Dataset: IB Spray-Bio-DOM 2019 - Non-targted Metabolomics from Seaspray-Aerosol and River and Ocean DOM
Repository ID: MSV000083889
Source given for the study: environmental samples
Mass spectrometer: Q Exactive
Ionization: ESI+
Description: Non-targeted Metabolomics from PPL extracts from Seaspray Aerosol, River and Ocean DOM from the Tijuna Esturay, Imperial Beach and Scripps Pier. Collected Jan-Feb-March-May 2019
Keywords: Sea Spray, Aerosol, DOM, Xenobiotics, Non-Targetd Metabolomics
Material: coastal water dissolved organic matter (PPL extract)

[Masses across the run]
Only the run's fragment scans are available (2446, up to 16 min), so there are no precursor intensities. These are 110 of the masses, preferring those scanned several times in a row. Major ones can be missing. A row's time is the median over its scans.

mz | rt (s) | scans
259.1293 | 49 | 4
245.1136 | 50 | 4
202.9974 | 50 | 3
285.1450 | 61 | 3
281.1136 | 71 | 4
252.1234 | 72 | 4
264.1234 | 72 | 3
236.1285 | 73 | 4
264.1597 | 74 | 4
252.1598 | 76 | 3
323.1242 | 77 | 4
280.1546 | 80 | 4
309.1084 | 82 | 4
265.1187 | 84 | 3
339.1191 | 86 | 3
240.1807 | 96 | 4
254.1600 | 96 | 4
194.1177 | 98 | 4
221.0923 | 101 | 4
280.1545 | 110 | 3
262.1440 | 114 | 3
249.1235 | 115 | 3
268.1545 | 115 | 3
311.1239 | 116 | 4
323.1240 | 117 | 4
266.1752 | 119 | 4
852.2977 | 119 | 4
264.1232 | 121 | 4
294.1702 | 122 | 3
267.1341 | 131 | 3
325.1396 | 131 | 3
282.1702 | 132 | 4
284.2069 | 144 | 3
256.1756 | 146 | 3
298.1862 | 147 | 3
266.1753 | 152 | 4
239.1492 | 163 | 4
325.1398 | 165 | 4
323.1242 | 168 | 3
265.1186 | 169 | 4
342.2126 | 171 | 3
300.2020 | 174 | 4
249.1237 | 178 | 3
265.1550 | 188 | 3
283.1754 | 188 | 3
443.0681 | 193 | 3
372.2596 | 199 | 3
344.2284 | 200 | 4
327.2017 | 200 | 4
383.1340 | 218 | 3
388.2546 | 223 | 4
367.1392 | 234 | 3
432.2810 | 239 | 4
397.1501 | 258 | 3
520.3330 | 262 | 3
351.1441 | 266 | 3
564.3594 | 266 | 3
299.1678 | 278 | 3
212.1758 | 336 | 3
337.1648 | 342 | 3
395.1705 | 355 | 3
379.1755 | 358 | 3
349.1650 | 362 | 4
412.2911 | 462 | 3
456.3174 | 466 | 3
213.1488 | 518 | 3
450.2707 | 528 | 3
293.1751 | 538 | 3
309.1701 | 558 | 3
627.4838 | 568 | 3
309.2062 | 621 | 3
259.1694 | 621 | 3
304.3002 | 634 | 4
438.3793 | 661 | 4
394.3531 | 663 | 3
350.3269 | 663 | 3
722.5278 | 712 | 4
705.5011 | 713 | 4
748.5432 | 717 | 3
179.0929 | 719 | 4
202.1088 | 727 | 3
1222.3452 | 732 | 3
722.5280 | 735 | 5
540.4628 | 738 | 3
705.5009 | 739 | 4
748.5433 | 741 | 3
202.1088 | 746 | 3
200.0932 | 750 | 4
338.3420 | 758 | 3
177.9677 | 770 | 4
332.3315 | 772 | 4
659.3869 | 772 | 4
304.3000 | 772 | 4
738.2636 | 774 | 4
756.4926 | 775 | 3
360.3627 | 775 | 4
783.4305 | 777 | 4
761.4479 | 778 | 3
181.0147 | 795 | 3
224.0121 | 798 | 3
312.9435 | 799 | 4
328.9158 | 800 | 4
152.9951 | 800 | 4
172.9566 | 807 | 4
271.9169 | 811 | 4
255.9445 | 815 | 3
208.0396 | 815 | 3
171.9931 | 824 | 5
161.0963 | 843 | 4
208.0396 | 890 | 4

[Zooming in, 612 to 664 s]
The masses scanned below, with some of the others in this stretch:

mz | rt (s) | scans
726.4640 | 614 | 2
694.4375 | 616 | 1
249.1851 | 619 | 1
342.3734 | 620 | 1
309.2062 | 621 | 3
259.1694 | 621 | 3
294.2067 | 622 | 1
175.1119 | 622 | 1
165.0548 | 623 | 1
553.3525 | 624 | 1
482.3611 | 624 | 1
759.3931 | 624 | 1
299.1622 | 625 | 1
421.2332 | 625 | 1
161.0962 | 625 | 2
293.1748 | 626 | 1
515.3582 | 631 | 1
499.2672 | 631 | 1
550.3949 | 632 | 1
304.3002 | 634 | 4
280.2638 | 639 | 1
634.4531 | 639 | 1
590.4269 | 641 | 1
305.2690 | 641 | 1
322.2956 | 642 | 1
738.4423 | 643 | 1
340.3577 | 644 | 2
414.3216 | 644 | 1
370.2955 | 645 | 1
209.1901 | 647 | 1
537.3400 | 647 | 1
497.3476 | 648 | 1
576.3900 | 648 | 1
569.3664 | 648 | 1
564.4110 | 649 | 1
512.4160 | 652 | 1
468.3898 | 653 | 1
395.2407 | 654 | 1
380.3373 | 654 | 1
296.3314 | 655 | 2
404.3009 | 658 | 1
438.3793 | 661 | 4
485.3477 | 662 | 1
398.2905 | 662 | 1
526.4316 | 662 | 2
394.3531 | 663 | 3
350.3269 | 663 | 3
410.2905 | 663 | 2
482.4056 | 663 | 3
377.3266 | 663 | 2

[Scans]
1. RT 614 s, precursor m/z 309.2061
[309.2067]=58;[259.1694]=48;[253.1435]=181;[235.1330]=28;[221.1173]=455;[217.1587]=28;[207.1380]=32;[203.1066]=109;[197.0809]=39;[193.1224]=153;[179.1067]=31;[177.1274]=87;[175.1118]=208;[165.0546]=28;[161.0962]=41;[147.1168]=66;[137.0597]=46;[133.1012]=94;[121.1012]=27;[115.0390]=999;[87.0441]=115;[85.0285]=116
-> C18H29O4+; most likely C18H28O4 as [M+H]+. No structure assigned. (p = 0.88).
Assigned peaks: 85.0285 C4H5O2+; 87.0441 C4H7O2+; 115.0390 C5H7O3+; 133.1012 C10H13+; 137.0597 C8H9O2+; 147.1168 C11H15+; 161.0962 C11H13O+; 175.1118 C12H15O+; 177.1274 C12H17O+; 193.1224 C12H17O2+; 221.1173 C13H17O3+; 253.1435 C14H21O4+; 259.1694 C17H23O2+; 309.2067 C18H29O4+ precursor

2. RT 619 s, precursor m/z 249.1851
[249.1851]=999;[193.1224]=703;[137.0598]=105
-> Likely 3',5'-Bis(tert-butyl)-4'-hydroxyacetophenone, CC(=O)c1cc(C(C)(C)C)c(O)c(C(C)(C)C)c1 (C16H24O2, [M+H]+). (p = 0.86).
Candidates for C16H24O2 [M+H]+, with the chance of each: 3',5'-Bis(tert-butyl)-4'-hydroxyacetophenone, CC(=O)c1cc(C(C)(C)C)c(O)c(C(C)(C)C)c1, p=86%; 1-(3,5-dibutyl-4-hydroxyphenyl)ethanone, CCCCc1cc(C(C)=O)cc(CCCC)c1O, p=4%; other, p=10%
Assigned peaks: 137.0598 C8H9O2+; 193.1224 C12H17O2+; 249.1851 C16H25O2+ precursor

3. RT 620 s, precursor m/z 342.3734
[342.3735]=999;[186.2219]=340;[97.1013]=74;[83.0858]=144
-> The ion is C22H48NO+. (p = 1.00).
Candidates for C22H48NO [M]+, with the chance of each: CCCCCCCCCC[N+](C)(C)CCCCCCCCCCO (in silico), p=13%; decyl-(2-hydroxydecyl)-dimethylazanium, CCCCCCCCCC[N+](C)(C)CC(O)CCCCCCCC, p=8%; other, p=79%
Assigned peaks: 83.0858 C6H11+; 97.1013 C7H13+; 186.2219 C12H28N+; 342.3735 C22H48NO+ precursor

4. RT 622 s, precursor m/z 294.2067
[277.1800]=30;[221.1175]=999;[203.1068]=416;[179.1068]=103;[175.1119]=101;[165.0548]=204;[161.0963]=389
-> The ion is C17H28NO3+. (p = 1.00). Class: Benzene and substituted derivatives.
Assigned peaks: 161.0963 C11H13O+; 165.0548 C9H9O3+; 175.1119 C12H15O+; 179.1068 C11H15O2+; 221.1175 C13H17O3+

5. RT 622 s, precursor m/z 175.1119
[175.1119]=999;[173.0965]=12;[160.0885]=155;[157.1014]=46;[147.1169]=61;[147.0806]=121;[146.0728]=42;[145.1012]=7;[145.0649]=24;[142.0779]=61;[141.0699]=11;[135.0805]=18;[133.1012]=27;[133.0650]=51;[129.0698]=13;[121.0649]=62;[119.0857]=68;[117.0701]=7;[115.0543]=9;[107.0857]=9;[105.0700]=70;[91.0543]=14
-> The ion is C12H15O+. (p = 1.00).
Assigned peaks: 91.0543 C7H7+; 105.0700 C8H9+; 107.0857 C8H11+; 115.0543 C9H7+; 117.0701 C9H9+; 119.0857 C9H11+; 121.0649 C8H9O+; 129.0698 C10H9+; 133.0650 C9H9O+; 133.1012 C10H13+; 135.0805 C9H11O+; 141.0699 C11H9+; 142.0779 C11H10+•; 145.0649 C10H9O+; 145.1012 C11H13+; 146.0728 C10H10O+•; 147.0806 C10H11O+; 147.1169 C11H15+; 157.1014 C12H13+; 160.0885 C11H12O+•; 175.1119 C12H15O+ precursor

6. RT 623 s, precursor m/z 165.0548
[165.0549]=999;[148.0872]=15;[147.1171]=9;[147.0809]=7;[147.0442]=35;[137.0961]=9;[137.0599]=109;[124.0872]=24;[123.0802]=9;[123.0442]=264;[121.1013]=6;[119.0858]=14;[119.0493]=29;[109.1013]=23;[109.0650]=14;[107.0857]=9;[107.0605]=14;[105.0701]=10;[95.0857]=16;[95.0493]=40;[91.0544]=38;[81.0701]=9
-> The ion is C9H9O3+. (p = 1.00).
Assigned peaks: 91.0544 C7H7+; 95.0493 C6H7O+; 109.0650 C7H9O+; 119.0493 C8H7O+; 123.0442 C7H7O2+; 137.0599 C8H9O2+; 147.0442 C9H7O2+; 165.0549 C9H9O3+ precursor

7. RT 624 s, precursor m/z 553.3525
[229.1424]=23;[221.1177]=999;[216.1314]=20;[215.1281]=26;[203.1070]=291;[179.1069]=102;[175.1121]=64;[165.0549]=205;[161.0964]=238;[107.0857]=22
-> Best ion formula, uncertain: C34H49O6+. This scan alone may not settle the call. (p = 0.79).
Assigned peaks: 161.0964 C11H13O+; 165.0549 C9H9O3+; 175.1121 C12H15O+; 179.1069 C11H15O2+; 203.1070 C13H15O2+; 221.1177 C13H17O3+

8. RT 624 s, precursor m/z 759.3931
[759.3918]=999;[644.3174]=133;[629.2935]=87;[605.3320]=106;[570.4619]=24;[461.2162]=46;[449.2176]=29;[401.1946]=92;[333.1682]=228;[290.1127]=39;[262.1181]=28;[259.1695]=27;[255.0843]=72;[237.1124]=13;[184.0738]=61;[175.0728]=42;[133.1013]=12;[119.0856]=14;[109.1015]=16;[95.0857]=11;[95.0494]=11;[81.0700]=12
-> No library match. Tentative formulas, best first: C39H60NaO13+, score 0.33. Small ions: 133.1013 C10H13+, 119.0856 C9H11+, 109.1015 C8H13+, 95.0857 C7H11+, 95.0494 C6H7O+, 81.0700 C6H9+.

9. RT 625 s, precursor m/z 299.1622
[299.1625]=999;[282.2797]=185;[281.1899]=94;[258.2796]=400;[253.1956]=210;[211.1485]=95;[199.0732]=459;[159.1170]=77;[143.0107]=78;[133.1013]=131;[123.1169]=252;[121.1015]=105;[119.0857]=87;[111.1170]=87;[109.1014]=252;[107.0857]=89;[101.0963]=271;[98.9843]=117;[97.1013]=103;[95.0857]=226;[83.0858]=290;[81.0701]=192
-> [M+H]+ of C12H27O6P; probably Bis(2-butoxyethyl) hydrogen phosphate, CCCCOCCOP(=O)(O)OCCOCCCC or a near isomer. (p = 0.77).
Candidates for C12H27O6P [M+H]+, with the chance of each: Bis(2-butoxyethyl) hydrogen phosphate, CCCCOCCOP(=O)(O)OCCOCCCC, p=40%; other, p=60%
Assigned peaks: 81.0701 C6H9+; 83.0858 C6H11+; 95.0857 C7H11+; 97.1013 C7H13+; 98.9843 H4O4P+; 101.0963 C6H13O+; 107.0857 C8H11+; 109.1014 C8H13+; 111.1170 C8H15+; 119.0857 C9H11+; 121.1015 C9H13+; 123.1169 C9H15+; 133.1013 C10H13+; 143.0107 C2H8O5P+; 159.1170 C12H15+; 199.0732 C6H16O5P+; 299.1625 C12H28O6P+ precursor

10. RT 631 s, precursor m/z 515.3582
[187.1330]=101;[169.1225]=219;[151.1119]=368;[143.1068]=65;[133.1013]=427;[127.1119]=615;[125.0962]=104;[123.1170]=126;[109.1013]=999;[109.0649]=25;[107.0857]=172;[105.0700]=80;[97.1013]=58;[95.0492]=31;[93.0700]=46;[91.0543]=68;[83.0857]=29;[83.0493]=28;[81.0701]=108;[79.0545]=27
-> [M+H]+ of C28H50O8; best candidate, uncertain: CC(C)(C)CC(C)(C)c1ccc(OCCOCCOCCOCCOCCOCCOCCO)cc1. This scan alone may not settle the call. (p = 0.66).
Candidates for C28H50O8 [M+H]+, with the chance of each: CC(C)(C)CC(C)(C)c1ccc(OCCOCCOCCOCCOCCOCCOCCO)cc1, p=66%; other, p=34%
Assigned peaks: 81.0701 C6H9+; 91.0543 C7H7+; 93.0700 C7H9+; 97.1013 C7H13+; 105.0700 C8H9+; 107.0857 C8H11+; 109.1013 C8H13+; 123.1170 C9H15+; 125.0962 C8H13O+; 127.1119 C8H15O+; 133.1013 C10H13+; 143.1068 C8H15O2+; 151.1119 C10H15O+; 169.1225 C10H17O2+; 187.1330 C10H19O3+

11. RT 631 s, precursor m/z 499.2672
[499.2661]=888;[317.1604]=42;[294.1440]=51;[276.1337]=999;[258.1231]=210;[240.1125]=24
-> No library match. Tentative formulas, best first: C27H40NaO7+, score 0.52. If right, neutral C27H40O7, [M+Na]+.

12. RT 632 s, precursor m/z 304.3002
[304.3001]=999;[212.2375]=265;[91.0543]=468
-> Benzododecinium, CCCCCCCCCCCC[N+](C)(C)Cc1ccccc1 or a close isomer (C21H38N, [M]+). (p = 0.97). Class: Benzene and substituted derivatives.
Assigned peaks: 91.0543 C7H7+; 212.2375 C14H30N+; 304.3001 C21H38N+ precursor

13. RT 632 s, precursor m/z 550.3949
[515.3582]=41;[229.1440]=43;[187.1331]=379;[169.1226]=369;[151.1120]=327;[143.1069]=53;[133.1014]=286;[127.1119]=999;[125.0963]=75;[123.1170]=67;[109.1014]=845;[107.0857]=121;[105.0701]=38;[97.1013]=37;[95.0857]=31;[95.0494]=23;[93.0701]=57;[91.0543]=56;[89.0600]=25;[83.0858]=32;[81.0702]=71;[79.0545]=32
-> Best ion formula, uncertain: C28H56NO9+. This ion alone may not settle the call. (p = 0.71).
Assigned peaks: 81.0702 C6H9+; 91.0543 C7H7+; 93.0701 C7H9+; 107.0857 C8H11+; 109.1014 C8H13+; 123.1170 C9H15+; 125.0963 C8H13O+; 127.1119 C8H15O+; 133.1014 C10H13+; 143.1069 C8H15O2+; 151.1120 C10H15O+; 169.1226 C10H17O2+; 187.1331 C10H19O3+; 229.1440 C12H21O4+; 515.3582 C28H51O8+

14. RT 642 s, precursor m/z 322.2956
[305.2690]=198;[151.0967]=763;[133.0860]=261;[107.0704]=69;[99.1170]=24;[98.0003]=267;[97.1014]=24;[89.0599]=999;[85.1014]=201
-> Tentatively 2-[2-(2-undecoxyethoxy)ethoxy]ethanol, CCCCCCCCCCCOCCOCCOCCO or a related isomer (C17H36O4, [M+NH4]+). (p = 0.69).
Assigned peaks: 85.1014 C6H13+; 107.0704 C4H11O3+; 151.0967 C6H15O4+; 305.2690 C17H37O4+

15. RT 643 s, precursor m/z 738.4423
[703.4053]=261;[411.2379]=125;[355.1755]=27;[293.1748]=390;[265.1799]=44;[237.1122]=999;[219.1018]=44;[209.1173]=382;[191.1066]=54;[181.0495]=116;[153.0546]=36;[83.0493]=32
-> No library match. Tentative formulas, best first: C39H64NO12+, score 0.73. If C39H64NO12+: assigned product ions: 703.4053 C39H59O11+, 411.2379 C22H35O7+, 293.1748 C17H25O4+, 265.1799 C16H25O3+, 237.1122 C13H17O4+, 219.1018 C13H15O3+, 209.1173 C12H17O3+, 191.1066 C12H15O2+, 181.0495 C9H9O4+. Precursor loses H2O + NH3 to 703.4053.

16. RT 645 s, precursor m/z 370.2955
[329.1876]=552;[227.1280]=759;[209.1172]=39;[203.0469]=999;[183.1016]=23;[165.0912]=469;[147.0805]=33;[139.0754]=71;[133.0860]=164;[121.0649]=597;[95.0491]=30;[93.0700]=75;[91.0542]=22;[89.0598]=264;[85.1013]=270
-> C21H40NO4+; most likely C21H36O4 as [M+NH4]+. No structure assigned. (p = 0.94).
Candidates for C21H36O4 [M+NH4]+, with the chance of each: CCCCCCC(C)(C)c1ccc(OCCOCCOCCO)cc1, p=29%; other, p=71%
Assigned peaks: 85.1013 C6H13+; 93.0700 C7H9+; 121.0649 C8H9O+; 139.0754 C8H11O2+; 165.0912 C10H13O2+; 227.1280 C12H19O4+

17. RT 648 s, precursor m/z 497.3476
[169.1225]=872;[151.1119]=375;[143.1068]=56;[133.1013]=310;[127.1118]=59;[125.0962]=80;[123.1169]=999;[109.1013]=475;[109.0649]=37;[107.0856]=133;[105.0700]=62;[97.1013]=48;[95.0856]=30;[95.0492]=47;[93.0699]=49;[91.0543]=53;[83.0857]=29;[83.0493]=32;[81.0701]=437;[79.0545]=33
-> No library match. Tentative formulas, best first: C28H49O7+, score 0.89. If right, neutral C28H48O7, [M+H]+. If C28H49O7+: peaks explained: 169.1225 C10H17O2+, 151.1119 C10H15O+, 143.1068 C8H15O2+, 133.1013 C10H13+, 127.1118 C8H15O+, 125.0962 C8H13O+, 123.1169 C9H15+, 109.1013 C8H13+, 107.0856 C8H11+, 105.0700 C8H9+, 97.1013 C7H13+, 95.0492 C6H7O+, 93.0699 C7H9+, 91.0543 C7H7+, 81.0701 C6H9+.

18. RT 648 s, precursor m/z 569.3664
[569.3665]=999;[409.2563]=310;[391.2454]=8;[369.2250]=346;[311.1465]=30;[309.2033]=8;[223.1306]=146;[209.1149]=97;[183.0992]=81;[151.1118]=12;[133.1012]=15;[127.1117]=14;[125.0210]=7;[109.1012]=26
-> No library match. Tentative formulas, best first: C29H54NaO9+, score 0.59. If right, neutral C29H54O9, [M+Na]+. If C29H54NaO9+: assigned product ions: 409.2563 C21H38NaO6+, 369.2250 C18H34NaO6+, 311.1465 C14H24NaO6+, 223.1306 C11H20NaO3+, 209.1149 C10H18NaO3+, 183.0992 C8H16NaO3+, 133.1012 C10H13+, 127.1117 C8H15O+, 109.1012 C8H13+.

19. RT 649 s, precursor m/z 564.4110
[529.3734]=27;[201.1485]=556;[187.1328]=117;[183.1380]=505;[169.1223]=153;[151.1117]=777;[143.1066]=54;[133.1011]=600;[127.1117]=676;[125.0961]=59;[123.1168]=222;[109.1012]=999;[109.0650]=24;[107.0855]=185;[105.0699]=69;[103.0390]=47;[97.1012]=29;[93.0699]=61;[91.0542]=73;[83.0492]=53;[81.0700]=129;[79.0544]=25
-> Best ion formula, uncertain: C29H58NO9+. This ion alone may not settle the call. (p = 0.87).
Assigned peaks: 81.0700 C6H9+; 83.0492 C5H7O+; 91.0542 C7H7+; 93.0699 C7H9+; 103.0390 C4H7O3+; 105.0699 C8H9+; 107.0855 C8H11+; 109.1012 C8H13+; 123.1168 C9H15+; 125.0961 C8H13O+; 127.1117 C8H15O+; 133.1011 C10H13+; 143.1066 C8H15O2+; 151.1117 C10H15O+; 169.1223 C10H17O2+; 183.1380 C11H19O2+; 187.1328 C10H19O3+; 201.1485 C11H21O3+

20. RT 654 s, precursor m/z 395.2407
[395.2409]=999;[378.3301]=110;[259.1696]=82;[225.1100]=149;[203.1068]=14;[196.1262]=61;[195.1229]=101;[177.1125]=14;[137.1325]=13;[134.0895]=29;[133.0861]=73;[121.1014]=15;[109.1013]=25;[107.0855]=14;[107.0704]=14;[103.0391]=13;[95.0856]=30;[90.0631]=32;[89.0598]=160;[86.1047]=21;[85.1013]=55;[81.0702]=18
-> C20H36NaO6+; most likely C20H36O6 as [M+Na]+. No structure assigned. (p = 0.86).
Assigned peaks: 81.0702 C6H9+; 85.1013 C6H13+; 89.0598 C4H9O2+; 95.0856 C7H11+; 103.0391 C4H7O3+; 107.0704 C4H11O3+; 107.0855 C8H11+; 109.1013 C8H13+; 121.1014 C9H13+; 133.0861 C6H13O3+; 137.1325 C10H17+; 177.1125 C8H17O4+; 195.1229 C8H19O5+; 203.1068 C13H15O2+; 225.1100 C10H18NaO4+; 259.1696 C17H23O2+; 395.2409 C20H36NaO6+ precursor

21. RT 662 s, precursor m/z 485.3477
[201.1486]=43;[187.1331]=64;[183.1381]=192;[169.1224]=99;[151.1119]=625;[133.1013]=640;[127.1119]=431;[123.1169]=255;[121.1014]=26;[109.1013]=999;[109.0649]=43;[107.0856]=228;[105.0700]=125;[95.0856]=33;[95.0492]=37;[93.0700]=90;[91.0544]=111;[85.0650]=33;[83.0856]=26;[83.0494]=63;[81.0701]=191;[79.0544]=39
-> Best ion formula, uncertain: C27H49O7+. (p = 0.65).
Assigned peaks: 81.0701 C6H9+; 83.0494 C5H7O+; 91.0544 C7H7+; 93.0700 C7H9+; 105.0700 C8H9+; 107.0856 C8H11+; 109.0649 C7H9O+; 109.1013 C8H13+; 123.1169 C9H15+; 127.1119 C8H15O+; 133.1013 C10H13+; 151.1119 C10H15O+; 169.1224 C10H17O2+; 183.1381 C11H19O2+; 187.1331 C10H19O3+; 201.1486 C11H21O3+

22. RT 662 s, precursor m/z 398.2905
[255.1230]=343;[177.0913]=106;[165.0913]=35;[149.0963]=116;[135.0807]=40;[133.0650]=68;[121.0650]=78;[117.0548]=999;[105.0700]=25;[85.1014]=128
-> The ion is C22H40NO5+. (p = 1.00).
Assigned peaks: 85.1014 C6H13+; 117.0548 C5H9O3+; 121.0650 C8H9O+; 133.0650 C9H9O+; 149.0963 C10H13O+; 177.0913 C11H13O2+; 255.1230 C13H19O5+

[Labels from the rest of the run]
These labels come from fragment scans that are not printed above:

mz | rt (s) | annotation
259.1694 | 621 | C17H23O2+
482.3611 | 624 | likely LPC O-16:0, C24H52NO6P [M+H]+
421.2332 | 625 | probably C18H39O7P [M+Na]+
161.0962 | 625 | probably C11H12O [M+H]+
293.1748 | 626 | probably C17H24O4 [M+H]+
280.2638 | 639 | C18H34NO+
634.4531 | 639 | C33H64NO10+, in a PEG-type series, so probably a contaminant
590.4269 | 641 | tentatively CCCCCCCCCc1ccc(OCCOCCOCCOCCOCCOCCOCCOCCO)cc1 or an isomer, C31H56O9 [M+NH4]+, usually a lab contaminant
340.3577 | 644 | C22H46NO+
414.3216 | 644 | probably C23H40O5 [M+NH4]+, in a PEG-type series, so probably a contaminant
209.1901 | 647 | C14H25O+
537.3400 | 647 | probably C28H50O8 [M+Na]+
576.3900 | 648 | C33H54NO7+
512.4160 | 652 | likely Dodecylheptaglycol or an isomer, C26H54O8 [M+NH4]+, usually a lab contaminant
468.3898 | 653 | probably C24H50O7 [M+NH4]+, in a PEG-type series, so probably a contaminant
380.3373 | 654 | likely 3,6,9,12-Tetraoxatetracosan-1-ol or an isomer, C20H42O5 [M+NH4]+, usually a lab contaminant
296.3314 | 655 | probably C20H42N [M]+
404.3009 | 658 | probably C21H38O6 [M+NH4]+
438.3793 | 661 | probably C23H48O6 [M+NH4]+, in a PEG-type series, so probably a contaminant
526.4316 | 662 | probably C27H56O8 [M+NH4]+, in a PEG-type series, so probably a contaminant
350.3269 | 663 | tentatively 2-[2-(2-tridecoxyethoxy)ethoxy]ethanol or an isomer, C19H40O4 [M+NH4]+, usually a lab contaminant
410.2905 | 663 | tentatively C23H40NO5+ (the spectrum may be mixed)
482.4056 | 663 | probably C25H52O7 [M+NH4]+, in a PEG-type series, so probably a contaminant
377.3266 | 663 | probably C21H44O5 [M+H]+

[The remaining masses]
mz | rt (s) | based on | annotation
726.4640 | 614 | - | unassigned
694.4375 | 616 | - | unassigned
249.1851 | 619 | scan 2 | likely 3',5'-Bis(tert-butyl)-4'-hydroxyacetophenone, C16H24O2 [M+H]+, usually a lab contaminant
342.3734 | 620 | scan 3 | C22H48NO+
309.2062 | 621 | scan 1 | probably C18H28O4 [M+H]+
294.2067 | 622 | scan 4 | C17H28NO3+
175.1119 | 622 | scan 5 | C12H15O+
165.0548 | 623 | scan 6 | C9H9O3+
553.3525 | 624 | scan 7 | tentatively C34H49O6+
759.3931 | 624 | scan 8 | unassigned
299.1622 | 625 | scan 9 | likely Bis(2-butoxyethyl) hydrogen phosphate or an isomer, C12H27O6P [M+H]+, usually a lab contaminant
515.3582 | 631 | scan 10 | tentatively CC(C)(C)CC(C)(C)c1ccc(OCCOCCOCCOCCOCCOCCOCCO)cc1, C28H50O8 [M+H]+, usually a lab contaminant
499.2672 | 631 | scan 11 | unassigned
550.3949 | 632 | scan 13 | tentatively C28H56NO9+
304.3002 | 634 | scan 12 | Benzododecinium or an isomer, C21H38N [M]+, usually a lab contaminant
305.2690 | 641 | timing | probably [M+H]+ of the molecule that gives 322.2956 (tentatively 2-[2-(2-undecoxyethoxy)ethoxy]ethanol or an isomer), usually a lab contaminant
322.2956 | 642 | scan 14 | tentatively 2-[2-(2-undecoxyethoxy)ethoxy]ethanol or an isomer, C17H36O4 [M+NH4]+, usually a lab contaminant
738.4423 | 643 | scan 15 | unassigned
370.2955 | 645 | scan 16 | probably C21H36O4 [M+NH4]+, in a PEG-type series, so probably a contaminant
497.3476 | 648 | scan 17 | unassigned
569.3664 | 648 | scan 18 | unassigned
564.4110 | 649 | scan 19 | tentatively C29H58NO9+
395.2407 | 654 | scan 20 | probably C20H36O6 [M+Na]+
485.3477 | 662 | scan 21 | tentatively C27H49O7+
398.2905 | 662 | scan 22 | C22H40NO5+
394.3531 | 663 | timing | probably [M+NH4]+ of the molecule that gives 377.3266 (C21H44O5)

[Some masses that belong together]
- At 642 s, 2 masses probably come from one molecule, tentatively 2-[2-(2-undecoxyethoxy)ethoxy]ethanol or an isomer (C17H36O4), usually a lab contaminant: 322.2956 [M+NH4]+ and 305.2690 [M+H]+.
- At 663 s, 2 masses probably come from one molecule, C21H44O5: 377.3266 [M+H]+ and 394.3531 [M+NH4]+.